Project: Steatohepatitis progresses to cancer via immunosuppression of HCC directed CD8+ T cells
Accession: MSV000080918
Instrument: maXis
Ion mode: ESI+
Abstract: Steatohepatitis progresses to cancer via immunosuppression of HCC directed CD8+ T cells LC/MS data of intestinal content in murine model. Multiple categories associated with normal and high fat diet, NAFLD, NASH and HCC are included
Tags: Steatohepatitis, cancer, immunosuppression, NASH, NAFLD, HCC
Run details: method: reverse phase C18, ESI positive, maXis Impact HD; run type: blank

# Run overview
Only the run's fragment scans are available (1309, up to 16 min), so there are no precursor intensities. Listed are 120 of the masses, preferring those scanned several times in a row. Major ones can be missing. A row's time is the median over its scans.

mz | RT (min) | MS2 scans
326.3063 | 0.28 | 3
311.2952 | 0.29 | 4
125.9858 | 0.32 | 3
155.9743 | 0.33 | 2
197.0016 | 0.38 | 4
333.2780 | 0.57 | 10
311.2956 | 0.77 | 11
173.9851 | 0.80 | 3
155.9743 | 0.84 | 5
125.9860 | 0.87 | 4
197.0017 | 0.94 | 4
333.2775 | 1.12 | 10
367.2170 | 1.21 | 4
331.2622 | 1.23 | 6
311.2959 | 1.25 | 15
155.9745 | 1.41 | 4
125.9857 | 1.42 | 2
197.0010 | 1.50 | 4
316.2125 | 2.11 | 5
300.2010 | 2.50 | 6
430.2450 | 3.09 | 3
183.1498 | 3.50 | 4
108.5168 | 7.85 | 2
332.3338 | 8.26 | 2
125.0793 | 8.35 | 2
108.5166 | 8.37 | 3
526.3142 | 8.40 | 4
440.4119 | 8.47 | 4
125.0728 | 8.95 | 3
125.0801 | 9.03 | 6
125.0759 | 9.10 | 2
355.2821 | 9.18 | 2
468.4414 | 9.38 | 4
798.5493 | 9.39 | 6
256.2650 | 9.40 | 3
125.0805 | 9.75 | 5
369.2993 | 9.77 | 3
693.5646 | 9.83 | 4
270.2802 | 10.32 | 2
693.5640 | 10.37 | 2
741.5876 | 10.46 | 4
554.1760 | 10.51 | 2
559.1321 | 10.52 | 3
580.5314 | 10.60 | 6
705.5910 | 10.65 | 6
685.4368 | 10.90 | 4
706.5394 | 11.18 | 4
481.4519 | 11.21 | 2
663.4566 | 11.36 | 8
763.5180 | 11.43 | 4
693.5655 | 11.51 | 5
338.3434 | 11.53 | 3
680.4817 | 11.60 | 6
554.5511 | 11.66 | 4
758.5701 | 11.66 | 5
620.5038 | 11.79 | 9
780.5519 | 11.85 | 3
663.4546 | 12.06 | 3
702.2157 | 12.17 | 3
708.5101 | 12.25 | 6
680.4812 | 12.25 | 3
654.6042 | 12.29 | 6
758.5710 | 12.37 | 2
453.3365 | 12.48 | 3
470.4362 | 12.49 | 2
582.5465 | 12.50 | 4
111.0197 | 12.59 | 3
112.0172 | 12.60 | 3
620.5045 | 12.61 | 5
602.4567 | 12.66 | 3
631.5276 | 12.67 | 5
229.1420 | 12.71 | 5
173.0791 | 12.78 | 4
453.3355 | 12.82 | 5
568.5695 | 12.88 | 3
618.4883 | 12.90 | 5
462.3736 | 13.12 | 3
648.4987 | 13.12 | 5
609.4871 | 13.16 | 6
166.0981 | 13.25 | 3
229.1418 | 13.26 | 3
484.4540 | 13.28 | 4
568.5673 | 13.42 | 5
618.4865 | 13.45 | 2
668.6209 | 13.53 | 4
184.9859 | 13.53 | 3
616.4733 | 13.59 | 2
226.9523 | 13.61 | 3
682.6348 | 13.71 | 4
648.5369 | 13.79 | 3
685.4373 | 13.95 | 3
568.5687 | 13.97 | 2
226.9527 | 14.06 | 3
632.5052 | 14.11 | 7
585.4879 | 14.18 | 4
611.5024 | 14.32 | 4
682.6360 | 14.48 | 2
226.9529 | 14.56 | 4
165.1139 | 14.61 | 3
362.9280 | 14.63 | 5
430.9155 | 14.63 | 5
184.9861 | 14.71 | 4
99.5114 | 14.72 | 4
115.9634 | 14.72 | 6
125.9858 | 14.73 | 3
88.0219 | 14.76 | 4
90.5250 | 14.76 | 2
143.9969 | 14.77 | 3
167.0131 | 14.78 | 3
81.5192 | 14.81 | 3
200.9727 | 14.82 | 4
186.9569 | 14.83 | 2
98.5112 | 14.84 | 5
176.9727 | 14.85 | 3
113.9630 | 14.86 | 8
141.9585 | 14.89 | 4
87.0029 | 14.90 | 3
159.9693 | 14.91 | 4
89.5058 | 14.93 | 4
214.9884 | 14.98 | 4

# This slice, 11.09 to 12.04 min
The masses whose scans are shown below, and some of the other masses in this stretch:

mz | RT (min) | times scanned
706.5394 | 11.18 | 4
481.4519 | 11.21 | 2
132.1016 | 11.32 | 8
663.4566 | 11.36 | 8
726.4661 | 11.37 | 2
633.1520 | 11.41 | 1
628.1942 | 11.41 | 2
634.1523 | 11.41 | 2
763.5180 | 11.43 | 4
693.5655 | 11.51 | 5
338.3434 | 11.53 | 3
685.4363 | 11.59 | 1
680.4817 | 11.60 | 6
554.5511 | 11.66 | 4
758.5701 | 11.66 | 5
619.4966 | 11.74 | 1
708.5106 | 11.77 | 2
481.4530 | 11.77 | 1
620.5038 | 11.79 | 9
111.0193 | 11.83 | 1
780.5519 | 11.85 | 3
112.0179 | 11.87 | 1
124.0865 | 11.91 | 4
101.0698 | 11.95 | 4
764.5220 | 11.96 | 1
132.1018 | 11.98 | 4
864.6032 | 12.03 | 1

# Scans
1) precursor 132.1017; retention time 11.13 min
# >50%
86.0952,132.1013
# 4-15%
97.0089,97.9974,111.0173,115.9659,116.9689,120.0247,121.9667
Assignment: Likely formula C6H13NO2 ([M+H]+, ion C6H14NO2+). This scan alone may not settle the call. Confidence 0.92.
Peak formulas, by exact mass:
- 86.0952 = C5H12N+ (CH2O2 lost)
- 132.1013 = C6H14NO2+ (precursor)
Candidates for C6H13NO2 [M+H]+, with the chance of each:
- Leucine, CC(C)CC(N)C(=O)O 16%
- Isoleucine, CCC(C)C(N)C(=O)O 3%
- none of these 81%

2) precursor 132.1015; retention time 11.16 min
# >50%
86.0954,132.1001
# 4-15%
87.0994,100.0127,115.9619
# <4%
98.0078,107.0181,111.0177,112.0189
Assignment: Formula candidates: C6H14NO2+ 0.39. Mass differences fit CH2O2 to 86.0954. By mass alone: 86.0954 C5H12N+.

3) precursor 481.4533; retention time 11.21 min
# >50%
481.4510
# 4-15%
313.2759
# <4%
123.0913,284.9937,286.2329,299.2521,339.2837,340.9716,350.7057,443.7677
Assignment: Not annotated.

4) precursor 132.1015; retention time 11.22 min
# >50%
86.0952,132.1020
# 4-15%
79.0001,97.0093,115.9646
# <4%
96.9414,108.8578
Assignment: [M+H]+ of C6H13NO2; a weak lead is Leucine, CC(C)CC(N)C(=O)O or something close to it. Confidence 0.52.
Peak formulas, by exact mass:
- 86.0952 = C5H12N+ (CH2O2 lost)
- 132.1020 = C6H14NO2+ (precursor)

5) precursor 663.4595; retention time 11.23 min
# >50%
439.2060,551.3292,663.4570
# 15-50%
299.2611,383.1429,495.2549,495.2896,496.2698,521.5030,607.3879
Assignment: Ion formula C42H64O4P+; adduct and structure open. This scan alone may not settle the call.

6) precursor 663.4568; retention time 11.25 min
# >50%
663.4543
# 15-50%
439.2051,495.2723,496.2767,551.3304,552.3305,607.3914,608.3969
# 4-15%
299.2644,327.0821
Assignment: Likely formula C42H63O4P ([M+H]+, ion C42H64O4P+). Confidence 0.80. Class: Organic phosphoric acids and derivatives.
Peak formulas, by exact mass:
- 439.2051 = C26H32O4P+
- 551.3304 = C34H48O4P+
- 607.3914 = C38H56O4P+ (C4H8 lost)
- 663.4543 = C42H64O4P+ (precursor)
Candidates for C42H63O4P [M+H]+, with the chance of each:
- Tris(2,4-di-tert-butylphenyl)phosphate, CC(C)(C)c1ccc(OP(=O)(Oc2ccc(C(C)(C)C)cc2C(C)(C)C)Oc2ccc(C(C)(C)C)cc2C(C)(C)C)c(C(C)(C)C)c1 31%
- tris(2,6-ditert-butylphenyl) phosphate, CC(C)(C)c1cccc(C(C)(C)C)c1OP(=O)(Oc1c(C(C)(C)C)cccc1C(C)(C)C)Oc1c(C(C)(C)C)cccc1C(C)(C)C 7%
- none of these 62%

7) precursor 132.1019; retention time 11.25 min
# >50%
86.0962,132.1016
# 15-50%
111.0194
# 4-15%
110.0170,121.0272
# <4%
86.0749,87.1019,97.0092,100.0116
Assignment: [M+H]+ of C6H13NO2; a weak lead is Leucine, CC(C)CC(N)C(=O)O or something close to it. This scan alone may not settle the call. Confidence 0.67.
Peak formulas, by exact mass:
- 86.0962 = C5H12N+ (CH2O2 lost)
- 132.1016 = C6H14NO2+ (precursor)

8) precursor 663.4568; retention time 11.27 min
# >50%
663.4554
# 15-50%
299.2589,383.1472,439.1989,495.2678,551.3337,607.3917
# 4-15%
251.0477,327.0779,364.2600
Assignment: Tentative composition C42H64O4P+.

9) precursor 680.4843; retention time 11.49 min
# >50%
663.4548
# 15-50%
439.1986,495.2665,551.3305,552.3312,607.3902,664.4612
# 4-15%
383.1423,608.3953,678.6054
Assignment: [M+NH4]+ of C42H63O4P; best candidate, uncertain: Tris(2,4-di-tert-butylphenyl)phosphate, CC(C)(C)c1ccc(OP(=O)(Oc2ccc(C(C)(C)C)cc2C(C)(C)C)Oc2ccc(C(C)(C)C)cc2C(C)(C)C)c(C(C)(C)C)c1. This scan alone may not settle the call. Confidence 0.59.
Peak formulas, by exact mass:
- 383.1423 = C22H24O4P+
- 439.1986 = C26H32O4P+
- 495.2665 = C30H40O4P+
- 551.3305 = C34H48O4P+
- 607.3902 = C38H56O4P+ (C4H11N lost)
- 663.4548 = C42H64O4P+ (NH3 lost)
Candidates for C42H63O4P [M+NH4]+, with the chance of each:
- Tris(2,4-di-tert-butylphenyl)phosphate, CC(C)(C)c1ccc(OP(=O)(Oc2ccc(C(C)(C)C)cc2C(C)(C)C)Oc2ccc(C(C)(C)C)cc2C(C)(C)C)c(C(C)(C)C)c1 59%
- none of these 41%

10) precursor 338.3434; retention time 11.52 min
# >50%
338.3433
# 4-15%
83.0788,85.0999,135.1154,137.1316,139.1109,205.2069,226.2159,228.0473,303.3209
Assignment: Ion formula C22H44NO+; adduct and structure open. This scan alone may not settle the call.

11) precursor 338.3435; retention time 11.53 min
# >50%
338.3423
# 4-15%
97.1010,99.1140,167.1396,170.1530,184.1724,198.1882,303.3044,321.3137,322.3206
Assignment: Likely the lipid FA 22:1 amide (C22H43NO, [M+H]+).

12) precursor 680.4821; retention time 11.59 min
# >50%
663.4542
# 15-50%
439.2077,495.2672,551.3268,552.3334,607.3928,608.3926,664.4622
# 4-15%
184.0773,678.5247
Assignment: Likely Tris(2,4-di-tert-butylphenyl)phosphate, CC(C)(C)c1ccc(OP(=O)(Oc2ccc(C(C)(C)C)cc2C(C)(C)C)Oc2ccc(C(C)(C)C)cc2C(C)(C)C)c(C(C)(C)C)c1 or a close isomer (C42H63O4P, [M+NH4]+). Confidence 0.71.
Peak formulas, by exact mass:
- 184.0773 = C12H10NO+
- 439.2077 = C26H32O4P+
- 495.2672 = C30H40O4P+
- 551.3268 = C34H48O4P+
- 607.3928 = C38H56O4P+ (C4H11N lost)
- 608.3926 = C37H55NO4P+ (C5H12 lost)
- 663.4542 = C42H64O4P+ (NH3 lost)
Candidates for C42H63O4P [M+NH4]+, with the chance of each:
- Tris(2,4-di-tert-butylphenyl)phosphate, CC(C)(C)c1ccc(OP(=O)(Oc2ccc(C(C)(C)C)cc2C(C)(C)C)Oc2ccc(C(C)(C)C)cc2C(C)(C)C)c(C(C)(C)C)c1 37%
- none of these 63%

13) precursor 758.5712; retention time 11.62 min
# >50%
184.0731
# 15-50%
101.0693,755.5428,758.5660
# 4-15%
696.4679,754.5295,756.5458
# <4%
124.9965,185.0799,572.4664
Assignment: Likely formula C42H80NO8P ([M+H]+, ion C42H81NO8P+). Confidence 0.97.
Peak formulas, by exact mass:
- 184.0731 = C5H15NO4P+
- 758.5660 = C42H81NO8P+ (precursor)

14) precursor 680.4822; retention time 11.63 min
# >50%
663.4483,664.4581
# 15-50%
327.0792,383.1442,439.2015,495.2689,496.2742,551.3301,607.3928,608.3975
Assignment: [M+NH4]+ of C42H63O4P, probably Tris(2,4-di-tert-butylphenyl)phosphate, CC(C)(C)c1ccc(OP(=O)(Oc2ccc(C(C)(C)C)cc2C(C)(C)C)Oc2ccc(C(C)(C)C)cc2C(C)(C)C)c(C(C)(C)C)c1. Confidence 0.77.
Peak formulas, by exact mass:
- 383.1442 = C22H24O4P+
- 439.2015 = C26H32O4P+
- 495.2689 = C30H40O4P+
- 551.3301 = C34H48O4P+
- 607.3928 = C38H56O4P+ (C4H11N lost)
- 663.4483 = C42H64O4P+ (NH3 lost)
Candidates for C42H63O4P [M+NH4]+, with the chance of each:
- Tris(2,4-di-tert-butylphenyl)phosphate, CC(C)(C)c1ccc(OP(=O)(Oc2ccc(C(C)(C)C)cc2C(C)(C)C)Oc2ccc(C(C)(C)C)cc2C(C)(C)C)c(C(C)(C)C)c1 77%
- none of these 23%

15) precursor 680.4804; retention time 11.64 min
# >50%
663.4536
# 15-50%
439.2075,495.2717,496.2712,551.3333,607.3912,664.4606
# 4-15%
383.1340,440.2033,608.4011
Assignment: [M+NH4]+ of C42H63O4P, probably Tris(2,4-di-tert-butylphenyl)phosphate, CC(C)(C)c1ccc(OP(=O)(Oc2ccc(C(C)(C)C)cc2C(C)(C)C)Oc2ccc(C(C)(C)C)cc2C(C)(C)C)c(C(C)(C)C)c1. Confidence 0.80.
Peak formulas, by exact mass:
- 439.2075 = C26H32O4P+
- 551.3333 = C34H48O4P+
- 607.3912 = C38H56O4P+ (C4H11N lost)
- 663.4536 = C42H64O4P+ (NH3 lost)
Candidates for C42H63O4P [M+NH4]+, with the chance of each:
- Tris(2,4-di-tert-butylphenyl)phosphate, CC(C)(C)c1ccc(OP(=O)(Oc2ccc(C(C)(C)C)cc2C(C)(C)C)Oc2ccc(C(C)(C)C)cc2C(C)(C)C)c(C(C)(C)C)c1 80%
- none of these 20%

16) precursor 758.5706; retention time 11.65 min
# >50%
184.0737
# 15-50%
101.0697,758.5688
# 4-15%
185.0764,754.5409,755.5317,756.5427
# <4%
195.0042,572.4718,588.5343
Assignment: Likely formula C42H80NO8P ([M+H]+, ion C42H81NO8P+). Confidence 0.94.

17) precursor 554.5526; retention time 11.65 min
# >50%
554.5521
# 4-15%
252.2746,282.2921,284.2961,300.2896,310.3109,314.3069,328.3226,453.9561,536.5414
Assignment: Formula candidates: C35H72NO3+ 0.87. Top candidate: [M+H]+ of C35H71NO3. Assuming C35H72NO3+: fragment formulas: 536.5414 C35H70NO2+, 328.3226 C20H42NO2+, 314.3069 C19H40NO2+, 310.3109 C20H40NO+, 300.2896 C18H38NO2+, 284.2961 C18H38NO+. Mass differences fit H2O to 536.5414.

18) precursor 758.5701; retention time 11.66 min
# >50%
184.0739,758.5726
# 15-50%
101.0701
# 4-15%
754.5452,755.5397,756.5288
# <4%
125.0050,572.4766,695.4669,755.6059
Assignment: Likely formula C42H80NO8P ([M+H]+, ion C42H81NO8P+). Confidence 0.99. Class: Glycerophospholipids.

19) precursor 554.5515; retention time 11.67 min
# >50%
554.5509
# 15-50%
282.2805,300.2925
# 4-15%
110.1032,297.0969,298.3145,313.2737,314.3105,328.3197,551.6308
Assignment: Formula candidates: C35H72NO3+ 0.31.

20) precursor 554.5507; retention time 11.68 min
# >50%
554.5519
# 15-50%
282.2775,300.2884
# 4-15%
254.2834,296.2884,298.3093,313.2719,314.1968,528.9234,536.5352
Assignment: Formula candidates: C35H72NO3+ 0.48.

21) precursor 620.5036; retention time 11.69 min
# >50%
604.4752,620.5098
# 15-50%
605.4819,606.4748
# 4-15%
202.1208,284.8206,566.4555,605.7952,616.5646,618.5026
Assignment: Formula candidates: C41H66NO3+ 0.29.

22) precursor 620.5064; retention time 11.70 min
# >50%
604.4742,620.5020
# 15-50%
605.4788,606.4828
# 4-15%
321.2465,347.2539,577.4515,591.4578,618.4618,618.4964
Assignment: Formula candidates: C34H71NO6P+ 0.13.

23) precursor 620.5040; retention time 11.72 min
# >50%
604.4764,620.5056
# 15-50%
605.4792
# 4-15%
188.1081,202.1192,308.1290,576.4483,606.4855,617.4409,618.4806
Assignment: Formula candidates: C34H71NO6P+ 0.39.

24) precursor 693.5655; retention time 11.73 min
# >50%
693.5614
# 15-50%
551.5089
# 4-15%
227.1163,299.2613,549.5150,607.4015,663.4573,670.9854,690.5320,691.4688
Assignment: No confident match or formula.

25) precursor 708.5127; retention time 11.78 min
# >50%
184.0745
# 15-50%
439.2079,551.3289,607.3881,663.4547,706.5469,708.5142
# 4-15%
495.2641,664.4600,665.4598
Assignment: Formula candidates: C37H75NO9P+ 0.09. Mass differences fit C2H7N to 663.4547.

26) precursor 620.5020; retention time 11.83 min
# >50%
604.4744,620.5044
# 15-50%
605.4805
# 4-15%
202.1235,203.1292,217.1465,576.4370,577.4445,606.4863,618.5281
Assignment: Formula candidates: C34H71NO6P+ 0.39; C41H66NO3+ 0.26.

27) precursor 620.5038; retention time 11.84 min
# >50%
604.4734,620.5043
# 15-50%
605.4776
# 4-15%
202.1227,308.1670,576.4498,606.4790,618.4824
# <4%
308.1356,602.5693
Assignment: Formula candidates: C34H71NO6P+ 0.39.

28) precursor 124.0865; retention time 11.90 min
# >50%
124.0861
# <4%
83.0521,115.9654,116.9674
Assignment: Tentative composition C6H10N3+. This scan alone may not settle the call.

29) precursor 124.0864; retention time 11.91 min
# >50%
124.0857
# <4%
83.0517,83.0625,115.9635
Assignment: Ion formula C6H10N3+; adduct and structure open. This scan alone may not settle the call.

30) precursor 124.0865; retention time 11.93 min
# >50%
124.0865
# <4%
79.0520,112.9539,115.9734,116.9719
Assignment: Tentative composition C6H10N3+. This scan alone may not settle the call.

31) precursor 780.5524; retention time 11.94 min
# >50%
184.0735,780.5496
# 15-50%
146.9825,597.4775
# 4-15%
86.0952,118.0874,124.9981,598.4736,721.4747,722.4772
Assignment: Likely the lipid PC 36:5 (C44H78NO8P, [M+H]+). Confidence 0.81.
Peak formulas, by exact mass:
- 86.0952 = C5H12N+
- 118.0874 = C5H12NO2+
- 124.9981 = C2H6O4P+
- 146.9825 = C4H4O4P+
- 184.0735 = C5H15NO4P+
- 721.4747 = C41H70O8P+ (C3H9N lost)
- 722.4772 = C40H69NO8P+ (C4H10 lost)
- 780.5496 = C44H79NO8P+ (precursor)

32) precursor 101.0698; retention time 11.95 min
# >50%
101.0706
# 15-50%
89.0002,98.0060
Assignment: Ion formula C4H9N2O+; adduct and structure open. This scan alone may not settle the call.

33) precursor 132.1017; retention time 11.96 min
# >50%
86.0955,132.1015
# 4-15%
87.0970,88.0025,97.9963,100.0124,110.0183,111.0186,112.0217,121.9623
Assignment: [M+H]+ of C6H13NO2; a weak lead is Leucine, CC(C)CC(N)C(=O)O or something close to it. Confidence 0.58. Class: Carboxylic acids and derivatives. This scan alone may not settle the call.
Peak formulas, by exact mass:
- 86.0955 = C5H12N+ (CH2O2 lost)
- 132.1015 = C6H14NO2+ (precursor)

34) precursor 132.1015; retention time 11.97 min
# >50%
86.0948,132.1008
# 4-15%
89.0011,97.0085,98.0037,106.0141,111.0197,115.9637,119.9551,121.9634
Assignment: [M+H]+ of C6H13NO2; a weak lead is Leucine, CC(C)CC(N)C(=O)O or something close to it. This scan alone may not settle the call. Confidence 0.58.
Peak formulas, by exact mass:
- 86.0948 = C5H12N+ (CH2O2 lost)
- 132.1008 = C6H14NO2+ (precursor)

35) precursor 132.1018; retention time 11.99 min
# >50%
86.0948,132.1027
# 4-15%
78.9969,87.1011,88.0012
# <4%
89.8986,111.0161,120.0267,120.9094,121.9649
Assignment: [M+H]+ of C6H13NO2; a weak lead is Leucine, CC(C)CC(N)C(=O)O or something close to it. This scan alone may not settle the call. Confidence 0.51.
Peak formulas, by exact mass:
- 86.0948 = C5H12N+ (CH2O2 lost)
- 132.1027 = C6H14NO2+ (precursor)

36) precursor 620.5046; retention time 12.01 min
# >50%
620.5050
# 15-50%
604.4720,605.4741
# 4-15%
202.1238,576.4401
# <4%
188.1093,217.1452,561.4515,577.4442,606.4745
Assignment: Formula candidates: C41H66NO3+ 0.34.

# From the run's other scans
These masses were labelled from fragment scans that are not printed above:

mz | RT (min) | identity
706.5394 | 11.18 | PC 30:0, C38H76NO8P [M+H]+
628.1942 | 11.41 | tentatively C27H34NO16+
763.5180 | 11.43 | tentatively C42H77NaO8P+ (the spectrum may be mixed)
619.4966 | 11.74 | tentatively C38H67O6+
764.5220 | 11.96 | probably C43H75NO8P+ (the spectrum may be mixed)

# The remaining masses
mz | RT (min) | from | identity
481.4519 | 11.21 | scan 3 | unlabelled
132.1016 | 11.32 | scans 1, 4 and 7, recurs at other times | tentatively Leucine or an isomer, C6H13NO2 [M+H]+ (perhaps background, or a peak's tail)
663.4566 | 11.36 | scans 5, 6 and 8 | probably C42H63O4P [M+H]+
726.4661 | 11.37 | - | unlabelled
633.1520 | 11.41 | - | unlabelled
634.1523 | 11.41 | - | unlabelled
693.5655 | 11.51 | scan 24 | unlabelled
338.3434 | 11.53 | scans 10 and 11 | likely FA 22:1 amide, C22H43NO [M+H]+, usually a lab contaminant
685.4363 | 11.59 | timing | probably [M+Na]+ of the molecule that gives 680.4817 (likely Tris(2,4-di-tert-butylphenyl)phosphate or an isomer), usually a lab contaminant
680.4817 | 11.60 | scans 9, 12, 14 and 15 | likely Tris(2,4-di-tert-butylphenyl)phosphate or an isomer, C42H63O4P [M+NH4]+, usually a lab contaminant
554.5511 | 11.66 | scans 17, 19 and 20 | unlabelled
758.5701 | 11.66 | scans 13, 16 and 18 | probably C42H80NO8P [M+H]+
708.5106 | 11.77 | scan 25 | unlabelled
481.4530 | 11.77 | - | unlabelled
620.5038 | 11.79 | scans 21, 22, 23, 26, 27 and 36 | unlabelled
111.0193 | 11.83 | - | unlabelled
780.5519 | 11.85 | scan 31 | likely PC 36:5, C44H78NO8P [M+H]+
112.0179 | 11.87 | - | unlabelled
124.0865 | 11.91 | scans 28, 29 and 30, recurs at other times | tentatively C6H10N3+ (perhaps background, or a peak's tail)
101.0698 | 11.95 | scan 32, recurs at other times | probably C4H9N2O+ (perhaps background, or a peak's tail)
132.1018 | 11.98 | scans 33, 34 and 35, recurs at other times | tentatively Leucine or an isomer, C6H13NO2 [M+H]+ (perhaps background, or a peak's tail)
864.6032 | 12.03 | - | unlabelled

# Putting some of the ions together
- At 11.60 min, 2 masses probably come from one molecule, likely Tris(2,4-di-tert-butylphenyl)phosphate or an isomer (C42H63O4P), usually a lab contaminant: 680.4817 [M+NH4]+ and 685.4363 [M+Na]+.